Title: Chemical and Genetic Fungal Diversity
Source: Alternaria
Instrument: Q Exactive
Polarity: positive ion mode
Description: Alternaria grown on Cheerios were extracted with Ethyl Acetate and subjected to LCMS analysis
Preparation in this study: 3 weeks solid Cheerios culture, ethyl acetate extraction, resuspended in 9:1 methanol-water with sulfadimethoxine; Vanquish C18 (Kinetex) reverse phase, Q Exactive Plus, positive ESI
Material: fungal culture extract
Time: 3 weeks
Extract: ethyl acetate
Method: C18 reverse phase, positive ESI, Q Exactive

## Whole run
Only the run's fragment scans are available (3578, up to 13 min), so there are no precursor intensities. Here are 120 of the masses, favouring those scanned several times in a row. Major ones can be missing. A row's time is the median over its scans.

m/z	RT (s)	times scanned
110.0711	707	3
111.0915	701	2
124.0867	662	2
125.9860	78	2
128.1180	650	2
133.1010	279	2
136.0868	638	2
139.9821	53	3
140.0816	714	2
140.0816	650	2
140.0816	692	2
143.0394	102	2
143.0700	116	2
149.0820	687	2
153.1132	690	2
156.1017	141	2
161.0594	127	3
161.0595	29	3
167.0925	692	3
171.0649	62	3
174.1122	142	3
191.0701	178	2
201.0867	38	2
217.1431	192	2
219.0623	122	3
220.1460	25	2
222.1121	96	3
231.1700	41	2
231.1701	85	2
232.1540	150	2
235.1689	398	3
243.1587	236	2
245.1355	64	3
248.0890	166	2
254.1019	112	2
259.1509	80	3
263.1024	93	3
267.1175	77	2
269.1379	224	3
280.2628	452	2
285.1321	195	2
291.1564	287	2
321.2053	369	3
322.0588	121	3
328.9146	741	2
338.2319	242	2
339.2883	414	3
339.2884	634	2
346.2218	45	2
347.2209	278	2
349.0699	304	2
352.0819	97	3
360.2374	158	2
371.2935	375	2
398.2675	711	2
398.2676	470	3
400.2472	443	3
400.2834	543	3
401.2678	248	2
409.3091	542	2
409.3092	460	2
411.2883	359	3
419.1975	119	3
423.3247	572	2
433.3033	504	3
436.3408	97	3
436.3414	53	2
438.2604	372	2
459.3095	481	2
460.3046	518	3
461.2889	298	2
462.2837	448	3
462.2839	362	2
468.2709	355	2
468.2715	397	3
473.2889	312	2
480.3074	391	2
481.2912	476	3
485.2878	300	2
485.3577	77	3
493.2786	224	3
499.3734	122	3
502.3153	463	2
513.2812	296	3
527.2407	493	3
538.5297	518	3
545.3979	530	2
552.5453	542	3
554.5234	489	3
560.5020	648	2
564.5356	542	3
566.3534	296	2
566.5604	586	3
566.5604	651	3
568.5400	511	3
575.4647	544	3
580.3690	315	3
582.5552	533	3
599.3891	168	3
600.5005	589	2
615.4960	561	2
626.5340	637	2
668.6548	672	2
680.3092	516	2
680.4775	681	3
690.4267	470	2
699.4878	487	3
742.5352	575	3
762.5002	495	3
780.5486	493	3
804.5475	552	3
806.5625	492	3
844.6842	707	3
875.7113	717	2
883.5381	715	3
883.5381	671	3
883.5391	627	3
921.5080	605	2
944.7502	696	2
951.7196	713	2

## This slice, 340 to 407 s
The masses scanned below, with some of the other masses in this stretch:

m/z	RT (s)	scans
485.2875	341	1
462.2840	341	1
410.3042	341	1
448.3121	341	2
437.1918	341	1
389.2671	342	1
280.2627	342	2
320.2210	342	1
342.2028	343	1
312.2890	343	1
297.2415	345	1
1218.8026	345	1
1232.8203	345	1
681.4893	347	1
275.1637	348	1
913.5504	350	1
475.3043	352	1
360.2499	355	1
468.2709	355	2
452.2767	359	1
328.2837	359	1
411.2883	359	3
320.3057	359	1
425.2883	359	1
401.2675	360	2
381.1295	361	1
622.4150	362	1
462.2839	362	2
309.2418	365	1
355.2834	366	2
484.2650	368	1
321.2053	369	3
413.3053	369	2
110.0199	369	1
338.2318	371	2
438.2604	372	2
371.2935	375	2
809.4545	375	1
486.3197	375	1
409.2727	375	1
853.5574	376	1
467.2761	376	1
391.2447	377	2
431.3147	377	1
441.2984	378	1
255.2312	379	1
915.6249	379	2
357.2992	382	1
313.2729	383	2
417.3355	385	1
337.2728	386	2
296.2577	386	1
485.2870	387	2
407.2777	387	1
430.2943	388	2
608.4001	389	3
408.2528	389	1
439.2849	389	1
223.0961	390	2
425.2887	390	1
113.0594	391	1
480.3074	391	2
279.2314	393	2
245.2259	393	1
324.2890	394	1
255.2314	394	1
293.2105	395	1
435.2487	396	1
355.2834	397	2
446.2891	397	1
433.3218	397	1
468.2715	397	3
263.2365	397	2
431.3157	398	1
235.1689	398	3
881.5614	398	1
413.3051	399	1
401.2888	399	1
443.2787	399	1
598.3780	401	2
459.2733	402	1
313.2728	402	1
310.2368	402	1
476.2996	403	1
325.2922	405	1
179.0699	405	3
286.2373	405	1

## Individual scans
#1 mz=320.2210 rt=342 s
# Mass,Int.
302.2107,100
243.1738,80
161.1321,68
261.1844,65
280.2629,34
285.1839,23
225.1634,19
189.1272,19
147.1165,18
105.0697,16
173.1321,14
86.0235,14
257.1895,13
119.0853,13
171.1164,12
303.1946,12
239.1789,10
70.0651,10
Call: Fragment formulas: 302.2107 C19H28NO2+, 261.1844 C17H25O2+, 243.1738 C17H23O+, 161.1321 C12H17+. The ion is C19H30NO3+. Estimated probability 0.99.

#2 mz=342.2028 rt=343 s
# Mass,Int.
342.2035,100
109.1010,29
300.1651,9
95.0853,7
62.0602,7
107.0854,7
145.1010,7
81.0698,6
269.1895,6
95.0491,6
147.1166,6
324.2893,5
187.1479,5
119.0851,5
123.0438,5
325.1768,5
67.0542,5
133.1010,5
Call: Precursor loses NH3 to 325.1768. Peaks explained: 109.1010 C8H13+, 107.0854 C8H11+, 95.0853 C7H11+, 62.0602 C2H8NO+. Best ion formula, uncertain: C19H29NNaO3+. Estimated probability 0.63.

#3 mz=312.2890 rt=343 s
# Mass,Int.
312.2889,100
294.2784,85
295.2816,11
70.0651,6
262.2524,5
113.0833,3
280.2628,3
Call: Fragment formulas: 294.2784 C19H36NO+, 262.2524 C18H32N+, 70.0651 C4H8N+. Likely formula C19H37NO2 ([M+H]+, ion C19H38NO2+). Estimated probability 0.82.

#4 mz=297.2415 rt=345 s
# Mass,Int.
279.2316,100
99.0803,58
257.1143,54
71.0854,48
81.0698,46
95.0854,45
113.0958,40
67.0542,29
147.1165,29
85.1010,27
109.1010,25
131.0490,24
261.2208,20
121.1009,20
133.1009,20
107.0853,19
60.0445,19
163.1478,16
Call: Lipid FA 18:1;O2 (C18H34O4, [M+H-H2O]+), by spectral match. Only the carbons, unsaturation and extra oxygens of the chain are known. (fatty acid)

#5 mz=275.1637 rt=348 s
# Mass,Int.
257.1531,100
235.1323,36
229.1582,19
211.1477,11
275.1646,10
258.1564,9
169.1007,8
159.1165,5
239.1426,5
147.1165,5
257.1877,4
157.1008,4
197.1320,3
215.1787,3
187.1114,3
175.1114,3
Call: Assigned ions: 257.1531 C17H21O2+, 235.1323 C14H19O3+, 229.1582 C16H21O+. Likely formula C17H22O3 ([M+H]+, ion C17H23O3+). Estimated probability 0.85.

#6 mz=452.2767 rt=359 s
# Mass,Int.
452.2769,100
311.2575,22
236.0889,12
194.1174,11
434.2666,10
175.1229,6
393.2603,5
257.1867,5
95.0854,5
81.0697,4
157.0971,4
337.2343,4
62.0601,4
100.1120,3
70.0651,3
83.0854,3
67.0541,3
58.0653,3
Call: Fragment formulas: 311.2575 C19H35O3+, 194.1174 C11H16NO2+. [M+H]+ of LPE 16:1, C21H42NO7P (rule-based lipid annotation). The chain is known only by its carbons and double bonds.

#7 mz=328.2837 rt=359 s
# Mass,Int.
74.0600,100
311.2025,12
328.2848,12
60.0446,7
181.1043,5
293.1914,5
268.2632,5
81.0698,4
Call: Assigned ions: 81.0698 C6H9+, 74.0600 C3H8NO+, 60.0446 C2H6NO+. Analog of 3-hydroxyhexadecanoyl serine (CCCCCCCCCCCCCC(O)CC(=O)NC(CO)C(=O)O); mass difference -31.9898, -O2. So [M+H]+ of C19H37NO3. The formula is firmer than the structure.

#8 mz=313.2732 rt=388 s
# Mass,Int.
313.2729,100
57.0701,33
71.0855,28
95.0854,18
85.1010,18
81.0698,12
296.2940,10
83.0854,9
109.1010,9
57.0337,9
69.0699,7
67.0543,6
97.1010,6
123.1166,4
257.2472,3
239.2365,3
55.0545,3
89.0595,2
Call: Peaks explained: 95.0854 C7H11+, 85.1010 C6H13+, 83.0854 C6H11+, 81.0698 C6H9+, 71.0855 C5H11+, 57.0701 C4H9+. The ion is C19H37O3+. Estimated probability 1.00. Likely class: Glycerolipids.

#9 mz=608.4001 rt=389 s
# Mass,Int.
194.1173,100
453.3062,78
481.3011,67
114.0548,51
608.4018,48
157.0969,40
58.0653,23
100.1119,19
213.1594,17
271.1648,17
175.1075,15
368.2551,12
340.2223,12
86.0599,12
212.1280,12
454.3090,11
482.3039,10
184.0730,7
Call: Fragment formulas: 453.3062 C23H41N4O5+, 194.1173 C11H16NO2+. Likely formula C31H53N5O7 ([M+H]+, ion C31H54N5O7+). Estimated probability 1.00. Likely class: Peptidomimetics.
Candidates for C31H53N5O7 [M+H]+, with the chance of each:
CCC(C)C1NC(=O)C2CCCN2C(=O)C(C(C)CC)OC(=O)CCNC(=O)C(C)N(C)C(=O)C(C(C)CC)N(C)C1=O 0.07
CCC(C)C1N=C(O)C2CCCN2C(=O)C(CC(C)C)OC(=O)CCN=C(O)C(C)N(C)C(=O)C(C(C)CC)N(C)C1=O 0.06
something else 0.87

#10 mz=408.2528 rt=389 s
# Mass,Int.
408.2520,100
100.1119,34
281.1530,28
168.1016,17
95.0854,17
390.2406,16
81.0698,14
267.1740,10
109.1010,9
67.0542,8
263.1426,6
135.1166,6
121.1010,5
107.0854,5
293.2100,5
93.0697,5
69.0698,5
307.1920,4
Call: Assigned ions: 281.1530 C19H21O2+, 168.1016 C9H14NO2+, 100.1119 C6H14N+. Level 4: C26H34NO3+.

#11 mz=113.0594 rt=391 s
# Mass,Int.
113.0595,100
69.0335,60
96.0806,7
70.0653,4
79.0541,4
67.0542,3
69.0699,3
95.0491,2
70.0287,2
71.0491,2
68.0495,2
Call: Assigned ions: 69.0699 C5H9+, 69.0335 C4H5O+, 67.0542 C5H7+. The ion is C6H9O2+. Estimated probability 1.00.
Candidates for C6H10O3 [M+H-H2O]+, with the chance of each:
(Hydroxyethyl)methacrylate, C=C(C)C(=O)OCCO 0.39
something else 0.61

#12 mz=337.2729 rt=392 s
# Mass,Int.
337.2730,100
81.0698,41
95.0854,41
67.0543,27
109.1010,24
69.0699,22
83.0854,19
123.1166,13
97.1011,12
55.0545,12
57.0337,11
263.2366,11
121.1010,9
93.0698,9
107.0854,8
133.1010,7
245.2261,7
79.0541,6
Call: Assigned ions: 109.1010 C8H13+, 95.0854 C7H11+, 81.0698 C6H9+, 67.0543 C5H7+. The ion is C21H37O3+. Estimated probability 1.00.

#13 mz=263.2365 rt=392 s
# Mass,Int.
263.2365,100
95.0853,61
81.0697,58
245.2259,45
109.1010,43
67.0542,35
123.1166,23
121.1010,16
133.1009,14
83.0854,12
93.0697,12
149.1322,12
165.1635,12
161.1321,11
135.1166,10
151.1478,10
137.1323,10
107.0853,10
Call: Peaks explained: 245.2259 C18H29+, 95.0853 C7H11+, 81.0697 C6H9+. The ion is C18H31O+. Estimated probability 1.00. Likely class: Fatty Acyls.

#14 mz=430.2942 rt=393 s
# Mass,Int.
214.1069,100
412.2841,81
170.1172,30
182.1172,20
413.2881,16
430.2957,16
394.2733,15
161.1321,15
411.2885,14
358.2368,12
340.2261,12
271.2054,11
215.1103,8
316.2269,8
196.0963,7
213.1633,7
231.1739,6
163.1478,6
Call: Assigned ions: 412.2841 C26H38NO3+, 214.1069 C10H16NO4+. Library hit: CCC(C)c1c(O)c(C(=O)C2C3C(C)CC(C)CC3C=CC2C2(C)OC2C)c(O)n1C; C26H39NO4; [M+H]+.

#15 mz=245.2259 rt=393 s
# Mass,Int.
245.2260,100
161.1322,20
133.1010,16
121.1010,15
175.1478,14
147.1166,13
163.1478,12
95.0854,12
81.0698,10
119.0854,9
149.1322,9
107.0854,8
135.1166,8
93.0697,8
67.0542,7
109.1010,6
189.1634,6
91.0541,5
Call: Fragments: 175.1478 C13H19+, 161.1322 C12H17+, 133.1010 C10H13+. The ion is C18H29+. Estimated probability 1.00.

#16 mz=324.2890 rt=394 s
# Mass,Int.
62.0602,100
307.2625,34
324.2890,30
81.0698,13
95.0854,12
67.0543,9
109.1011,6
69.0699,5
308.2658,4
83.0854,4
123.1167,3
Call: Assigned product ions: 307.2625 C20H35O2+, 109.1011 C8H13+, 95.0854 C7H11+, 81.0698 C6H9+, 67.0543 C5H7+, 62.0602 C2H8NO+. Lipid NAE 18:2 (C20H37NO2, [M+H]+); chains and positions are not fixed. Estimated probability 0.96.

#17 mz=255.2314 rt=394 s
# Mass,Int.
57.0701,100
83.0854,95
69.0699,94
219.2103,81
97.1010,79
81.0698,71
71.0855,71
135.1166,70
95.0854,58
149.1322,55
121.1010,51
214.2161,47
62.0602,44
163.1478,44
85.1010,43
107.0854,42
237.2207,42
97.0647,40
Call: Assigned product ions: 83.0854 C6H11+, 57.0701 C4H9+. The ion is C16H31O2+. Estimated probability 1.00. Likely class: Fatty Acyls.

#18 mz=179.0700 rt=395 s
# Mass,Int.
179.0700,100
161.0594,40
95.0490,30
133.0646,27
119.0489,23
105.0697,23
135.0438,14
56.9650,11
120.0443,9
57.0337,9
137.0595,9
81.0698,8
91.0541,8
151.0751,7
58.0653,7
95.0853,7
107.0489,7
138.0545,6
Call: Peaks explained: 161.0594 C10H9O2+, 135.0438 C8H7O2+, 133.0646 C9H9O+, 119.0489 C8H7O+, 105.0697 C8H9+, 95.0490 C6H7O+. Likely formula C10H10O3 ([M+H]+, ion C10H11O3+). Estimated probability 0.88.

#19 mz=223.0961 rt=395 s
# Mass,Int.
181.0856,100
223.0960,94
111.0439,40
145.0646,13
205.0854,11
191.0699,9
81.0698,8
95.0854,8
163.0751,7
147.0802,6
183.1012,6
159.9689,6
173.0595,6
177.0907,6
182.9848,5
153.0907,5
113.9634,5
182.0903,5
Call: Fragments: 205.0854 C12H13O3+, 181.0856 C10H13O3+, 145.0646 C10H9O+, 111.0439 C6H7O2+. The ion is C12H15O4+. Estimated probability 1.00.

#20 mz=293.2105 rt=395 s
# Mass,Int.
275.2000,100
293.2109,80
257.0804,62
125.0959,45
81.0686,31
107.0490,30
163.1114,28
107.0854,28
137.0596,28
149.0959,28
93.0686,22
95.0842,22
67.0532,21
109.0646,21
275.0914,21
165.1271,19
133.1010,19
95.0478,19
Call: The ion is C18H29O3+. Estimated probability 1.00.

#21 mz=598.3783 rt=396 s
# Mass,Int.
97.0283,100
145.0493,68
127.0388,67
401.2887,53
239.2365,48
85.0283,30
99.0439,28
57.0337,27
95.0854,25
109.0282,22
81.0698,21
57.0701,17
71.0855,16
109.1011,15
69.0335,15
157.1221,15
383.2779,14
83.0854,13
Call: Assigned ions: 145.0493 C6H9O4+, 97.0283 C5H5O2+. Likely formula C28H52O12 ([M+NH4]+, ion C28H56NO12+). Estimated probability 0.97.

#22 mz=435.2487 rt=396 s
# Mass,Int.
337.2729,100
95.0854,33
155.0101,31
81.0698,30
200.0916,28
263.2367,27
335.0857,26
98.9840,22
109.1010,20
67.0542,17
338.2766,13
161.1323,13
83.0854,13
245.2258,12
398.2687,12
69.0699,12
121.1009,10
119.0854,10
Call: Fragments: 337.2729 C21H37O3+, 155.0101 C3H8O5P+, 95.0854 C7H11+, 81.0698 C6H9+. Likely formula C21H39O7P ([M+H]+, ion C21H40O7P+). Estimated probability 0.91. Likely class: Glycerophospholipids.

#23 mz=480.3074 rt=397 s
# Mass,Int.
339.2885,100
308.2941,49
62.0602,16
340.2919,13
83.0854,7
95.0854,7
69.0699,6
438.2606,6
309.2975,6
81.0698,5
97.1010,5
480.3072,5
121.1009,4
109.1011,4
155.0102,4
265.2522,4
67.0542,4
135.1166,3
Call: Fragment formulas: 339.2885 C21H39O3+, 308.2941 C20H38NO+, 83.0854 C6H11+, 62.0602 C2H8NO+. Level 3: LPE 18:1 | C23H46NO7P | [M+H]+.

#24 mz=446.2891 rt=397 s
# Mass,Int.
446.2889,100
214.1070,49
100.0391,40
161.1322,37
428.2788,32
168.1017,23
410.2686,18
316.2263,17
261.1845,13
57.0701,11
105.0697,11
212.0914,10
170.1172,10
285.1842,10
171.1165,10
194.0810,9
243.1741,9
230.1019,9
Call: Fragment formulas: 214.1070 C10H16NO4+, 100.0391 C4H6NO2+. The ion is C26H40NO5+. Estimated probability 1.00.

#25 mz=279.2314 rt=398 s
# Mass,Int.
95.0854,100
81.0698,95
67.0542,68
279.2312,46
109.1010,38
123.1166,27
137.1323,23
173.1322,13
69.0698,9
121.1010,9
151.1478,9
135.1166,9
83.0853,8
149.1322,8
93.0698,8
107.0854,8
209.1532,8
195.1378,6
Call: Peaks explained: 109.1010 C8H13+, 95.0854 C7H11+, 81.0698 C6H9+, 67.0542 C5H7+. The ion is C18H31O2+. Estimated probability 1.00. Likely class: Fatty Acyls.

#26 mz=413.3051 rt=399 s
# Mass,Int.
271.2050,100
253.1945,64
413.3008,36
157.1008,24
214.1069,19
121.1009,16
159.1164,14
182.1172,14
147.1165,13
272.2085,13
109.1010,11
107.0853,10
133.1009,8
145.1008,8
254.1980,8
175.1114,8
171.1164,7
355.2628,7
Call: Assigned ions: 271.2050 C19H27O+, 253.1945 C19H25+. The ion is C27H41O3+. Estimated probability 0.99. Likely class: Steroids and steroid derivatives.

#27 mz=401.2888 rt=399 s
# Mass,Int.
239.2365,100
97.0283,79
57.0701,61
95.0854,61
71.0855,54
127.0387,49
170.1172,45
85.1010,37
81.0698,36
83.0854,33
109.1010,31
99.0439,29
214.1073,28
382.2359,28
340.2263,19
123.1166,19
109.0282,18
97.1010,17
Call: Fragments: 239.2365 C16H31O+, 127.0387 C6H7O3+, 97.0283 C5H5O2+, 95.0854 C7H11+, 71.0855 C5H11+, 57.0701 C4H9+. The ion is C22H41O6+. Estimated probability 1.00.

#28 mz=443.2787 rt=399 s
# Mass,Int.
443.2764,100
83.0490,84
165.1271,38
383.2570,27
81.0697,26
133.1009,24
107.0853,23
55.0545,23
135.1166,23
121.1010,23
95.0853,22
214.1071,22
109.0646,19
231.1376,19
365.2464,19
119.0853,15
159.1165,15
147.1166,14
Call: Assigned ions: 383.2570 C25H35O3+, 165.1271 C11H17O+, 83.0490 C5H7O+, 81.0697 C6H9+. The ion is C27H39O5+. Estimated probability 1.00.

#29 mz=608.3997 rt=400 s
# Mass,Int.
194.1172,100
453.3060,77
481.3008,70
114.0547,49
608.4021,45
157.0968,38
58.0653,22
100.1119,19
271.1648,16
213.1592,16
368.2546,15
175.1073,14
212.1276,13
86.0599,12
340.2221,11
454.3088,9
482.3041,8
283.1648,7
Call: Assigned product ions: 481.3008 C24H41N4O6+, 453.3060 C23H41N4O5+, 194.1172 C11H16NO2+, 114.0547 C5H8NO2+. Likely formula C31H53N5O7 ([M+H]+, ion C31H54N5O7+). Estimated probability 1.00. Likely class: Peptidomimetics.
Candidates for C31H53N5O7 [M+H]+, with the chance of each:
CCC(C)C1NC(=O)C2CCCN2C(=O)C(C(C)CC)OC(=O)CCNC(=O)C(C)N(C)C(=O)C(C(C)CC)N(C)C1=O 0.07
CCC(C)C1N=C(O)C2CCCN2C(=O)C(CC(C)C)OC(=O)CCN=C(O)C(C)N(C)C(=O)C(C(C)CC)N(C)C1=O 0.06
something else 0.87

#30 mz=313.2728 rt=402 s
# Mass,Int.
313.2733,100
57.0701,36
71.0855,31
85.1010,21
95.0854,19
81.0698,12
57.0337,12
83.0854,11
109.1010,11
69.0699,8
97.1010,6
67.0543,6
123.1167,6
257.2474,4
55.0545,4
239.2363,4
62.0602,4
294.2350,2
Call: Fragment formulas: 95.0854 C7H11+, 85.1010 C6H13+, 81.0698 C6H9+, 71.0855 C5H11+, 57.0701 C4H9+, 57.0337 C3H5O+. The ion is C19H37O3+. Estimated probability 1.00.

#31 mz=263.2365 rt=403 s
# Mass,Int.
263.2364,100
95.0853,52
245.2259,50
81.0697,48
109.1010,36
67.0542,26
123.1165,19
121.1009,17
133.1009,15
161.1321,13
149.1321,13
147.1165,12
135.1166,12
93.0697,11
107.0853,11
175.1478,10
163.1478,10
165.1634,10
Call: Fragment formulas: 245.2259 C18H29+, 123.1165 C9H15+, 109.1010 C8H13+, 95.0853 C7H11+, 81.0697 C6H9+, 67.0542 C5H7+. The ion is C18H31O+. Estimated probability 1.00. Likely class: Fatty Acyls.

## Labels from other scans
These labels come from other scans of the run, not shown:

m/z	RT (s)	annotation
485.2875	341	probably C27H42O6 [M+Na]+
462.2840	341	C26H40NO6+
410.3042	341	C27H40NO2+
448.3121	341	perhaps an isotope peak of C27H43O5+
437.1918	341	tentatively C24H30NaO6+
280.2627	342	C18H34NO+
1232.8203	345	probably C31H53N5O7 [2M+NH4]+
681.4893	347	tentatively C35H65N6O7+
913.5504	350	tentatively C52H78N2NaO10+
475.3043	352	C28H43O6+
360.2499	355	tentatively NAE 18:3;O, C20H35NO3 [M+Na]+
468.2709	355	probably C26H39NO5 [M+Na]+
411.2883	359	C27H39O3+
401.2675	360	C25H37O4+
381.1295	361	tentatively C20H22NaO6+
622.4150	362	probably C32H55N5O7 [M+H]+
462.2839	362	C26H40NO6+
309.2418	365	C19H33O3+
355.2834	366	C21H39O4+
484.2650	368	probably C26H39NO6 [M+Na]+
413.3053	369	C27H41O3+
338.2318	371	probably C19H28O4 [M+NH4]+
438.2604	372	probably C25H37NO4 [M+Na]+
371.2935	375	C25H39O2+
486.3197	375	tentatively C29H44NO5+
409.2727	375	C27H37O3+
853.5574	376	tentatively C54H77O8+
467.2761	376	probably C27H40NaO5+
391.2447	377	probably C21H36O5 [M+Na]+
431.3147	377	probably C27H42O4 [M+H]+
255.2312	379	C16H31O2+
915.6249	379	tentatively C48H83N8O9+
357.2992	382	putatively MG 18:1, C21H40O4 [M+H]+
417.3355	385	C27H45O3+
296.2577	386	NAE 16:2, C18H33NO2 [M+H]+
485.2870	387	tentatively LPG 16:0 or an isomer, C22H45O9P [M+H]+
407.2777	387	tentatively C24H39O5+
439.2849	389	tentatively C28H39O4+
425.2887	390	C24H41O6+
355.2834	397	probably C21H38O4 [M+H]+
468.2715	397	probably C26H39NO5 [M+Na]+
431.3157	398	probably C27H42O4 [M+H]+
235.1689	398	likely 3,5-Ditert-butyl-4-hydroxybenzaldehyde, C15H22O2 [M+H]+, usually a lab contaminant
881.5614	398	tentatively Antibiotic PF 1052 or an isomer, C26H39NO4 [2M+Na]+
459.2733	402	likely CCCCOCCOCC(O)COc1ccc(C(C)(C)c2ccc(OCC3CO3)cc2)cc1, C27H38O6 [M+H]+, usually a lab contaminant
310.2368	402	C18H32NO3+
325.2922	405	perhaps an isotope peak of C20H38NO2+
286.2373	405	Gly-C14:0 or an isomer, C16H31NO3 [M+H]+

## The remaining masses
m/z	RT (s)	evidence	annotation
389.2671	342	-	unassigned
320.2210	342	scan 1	C19H30NO3+
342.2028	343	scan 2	tentatively C19H29NNaO3+
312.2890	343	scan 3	probably C19H37NO2 [M+H]+
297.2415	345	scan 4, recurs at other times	putatively FA 18:1;O2, C18H34O4 [M+H-H2O]+ (perhaps background, or a peak's tail)
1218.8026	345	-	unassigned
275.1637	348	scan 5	probably C17H22O3 [M+H]+
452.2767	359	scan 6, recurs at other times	LPE 16:1, C21H42NO7P [M+H]+ (perhaps background, or a peak's tail)
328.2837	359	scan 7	probably C19H37NO3 [M+H]+
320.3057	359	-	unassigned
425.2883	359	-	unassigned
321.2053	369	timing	probably [M+H]+ of the molecule that gives 338.2318 (C19H28O4)
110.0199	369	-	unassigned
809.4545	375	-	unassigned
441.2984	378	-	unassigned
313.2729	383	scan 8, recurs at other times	C19H37O3+ (perhaps background, or a peak's tail)
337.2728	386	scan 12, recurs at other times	C21H37O3+ (perhaps background, or a peak's tail)
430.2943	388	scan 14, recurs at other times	putatively CCC(C)c1c(O)c(C(=O)C2C3C(C)CC(C)CC3C=CC2C2(C)OC2C)c(O)n1C, C26H39NO4 [M+H]+ (perhaps background, or a peak's tail)
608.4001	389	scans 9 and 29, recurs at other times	probably C31H53N5O7 [M+H]+ (perhaps background, or a peak's tail)
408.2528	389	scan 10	C26H34NO3+
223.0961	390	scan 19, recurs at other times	C12H15O4+ (perhaps background, or a peak's tail)
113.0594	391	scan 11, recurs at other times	C6H9O2+ (perhaps background, or a peak's tail)
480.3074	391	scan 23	LPE 18:1, C23H46NO7P [M+H]+
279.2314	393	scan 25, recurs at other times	C18H31O2+ (perhaps background, or a peak's tail)
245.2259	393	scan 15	C18H29+
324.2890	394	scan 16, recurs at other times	NAE 18:2, C20H37NO2 [M+H]+ (perhaps background, or a peak's tail)
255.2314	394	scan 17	C16H31O2+
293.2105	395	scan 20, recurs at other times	C18H29O3+ (perhaps background, or a peak's tail)
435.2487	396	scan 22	probably C21H39O7P [M+H]+
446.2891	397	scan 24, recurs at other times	C26H40NO5+ (perhaps background, or a peak's tail)
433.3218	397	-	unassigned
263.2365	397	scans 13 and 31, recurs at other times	C18H31O+ (perhaps background, or a peak's tail)
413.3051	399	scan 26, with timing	probably [M+H-H2O]+ of the molecule that gives 431.3157 (C27H42O4)
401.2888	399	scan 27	C22H41O6+
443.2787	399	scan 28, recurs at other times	C27H39O5+ (perhaps background, or a peak's tail)
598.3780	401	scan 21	probably C28H52O12 [M+NH4]+
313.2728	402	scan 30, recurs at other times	C19H37O3+ (perhaps background, or a peak's tail)
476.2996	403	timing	probably [M+NH4]+ of the molecule that gives 459.2733 (C27H38O6), usually a lab contaminant
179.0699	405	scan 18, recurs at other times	probably C10H10O3 [M+H]+ (perhaps background, or a peak's tail)

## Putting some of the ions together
- At 371 s, 2 masses probably come from one molecule, C19H28O4: 338.2318 [M+NH4]+ and 321.2053 [M+H]+.
- At 398 s, 2 masses probably come from one molecule, C27H42O4: 431.3157 [M+H]+ and 413.3051 [M+H-H2O]+.
- At 402 s, 2 masses probably come from one molecule, likely CCCCOCCOCC(O)COc1ccc(C(C)(C)c2ccc(OCC3CO3)cc2)cc1 (C27H38O6), usually a lab contaminant: 459.2733 [M+H]+ and 476.2996 [M+NH4]+.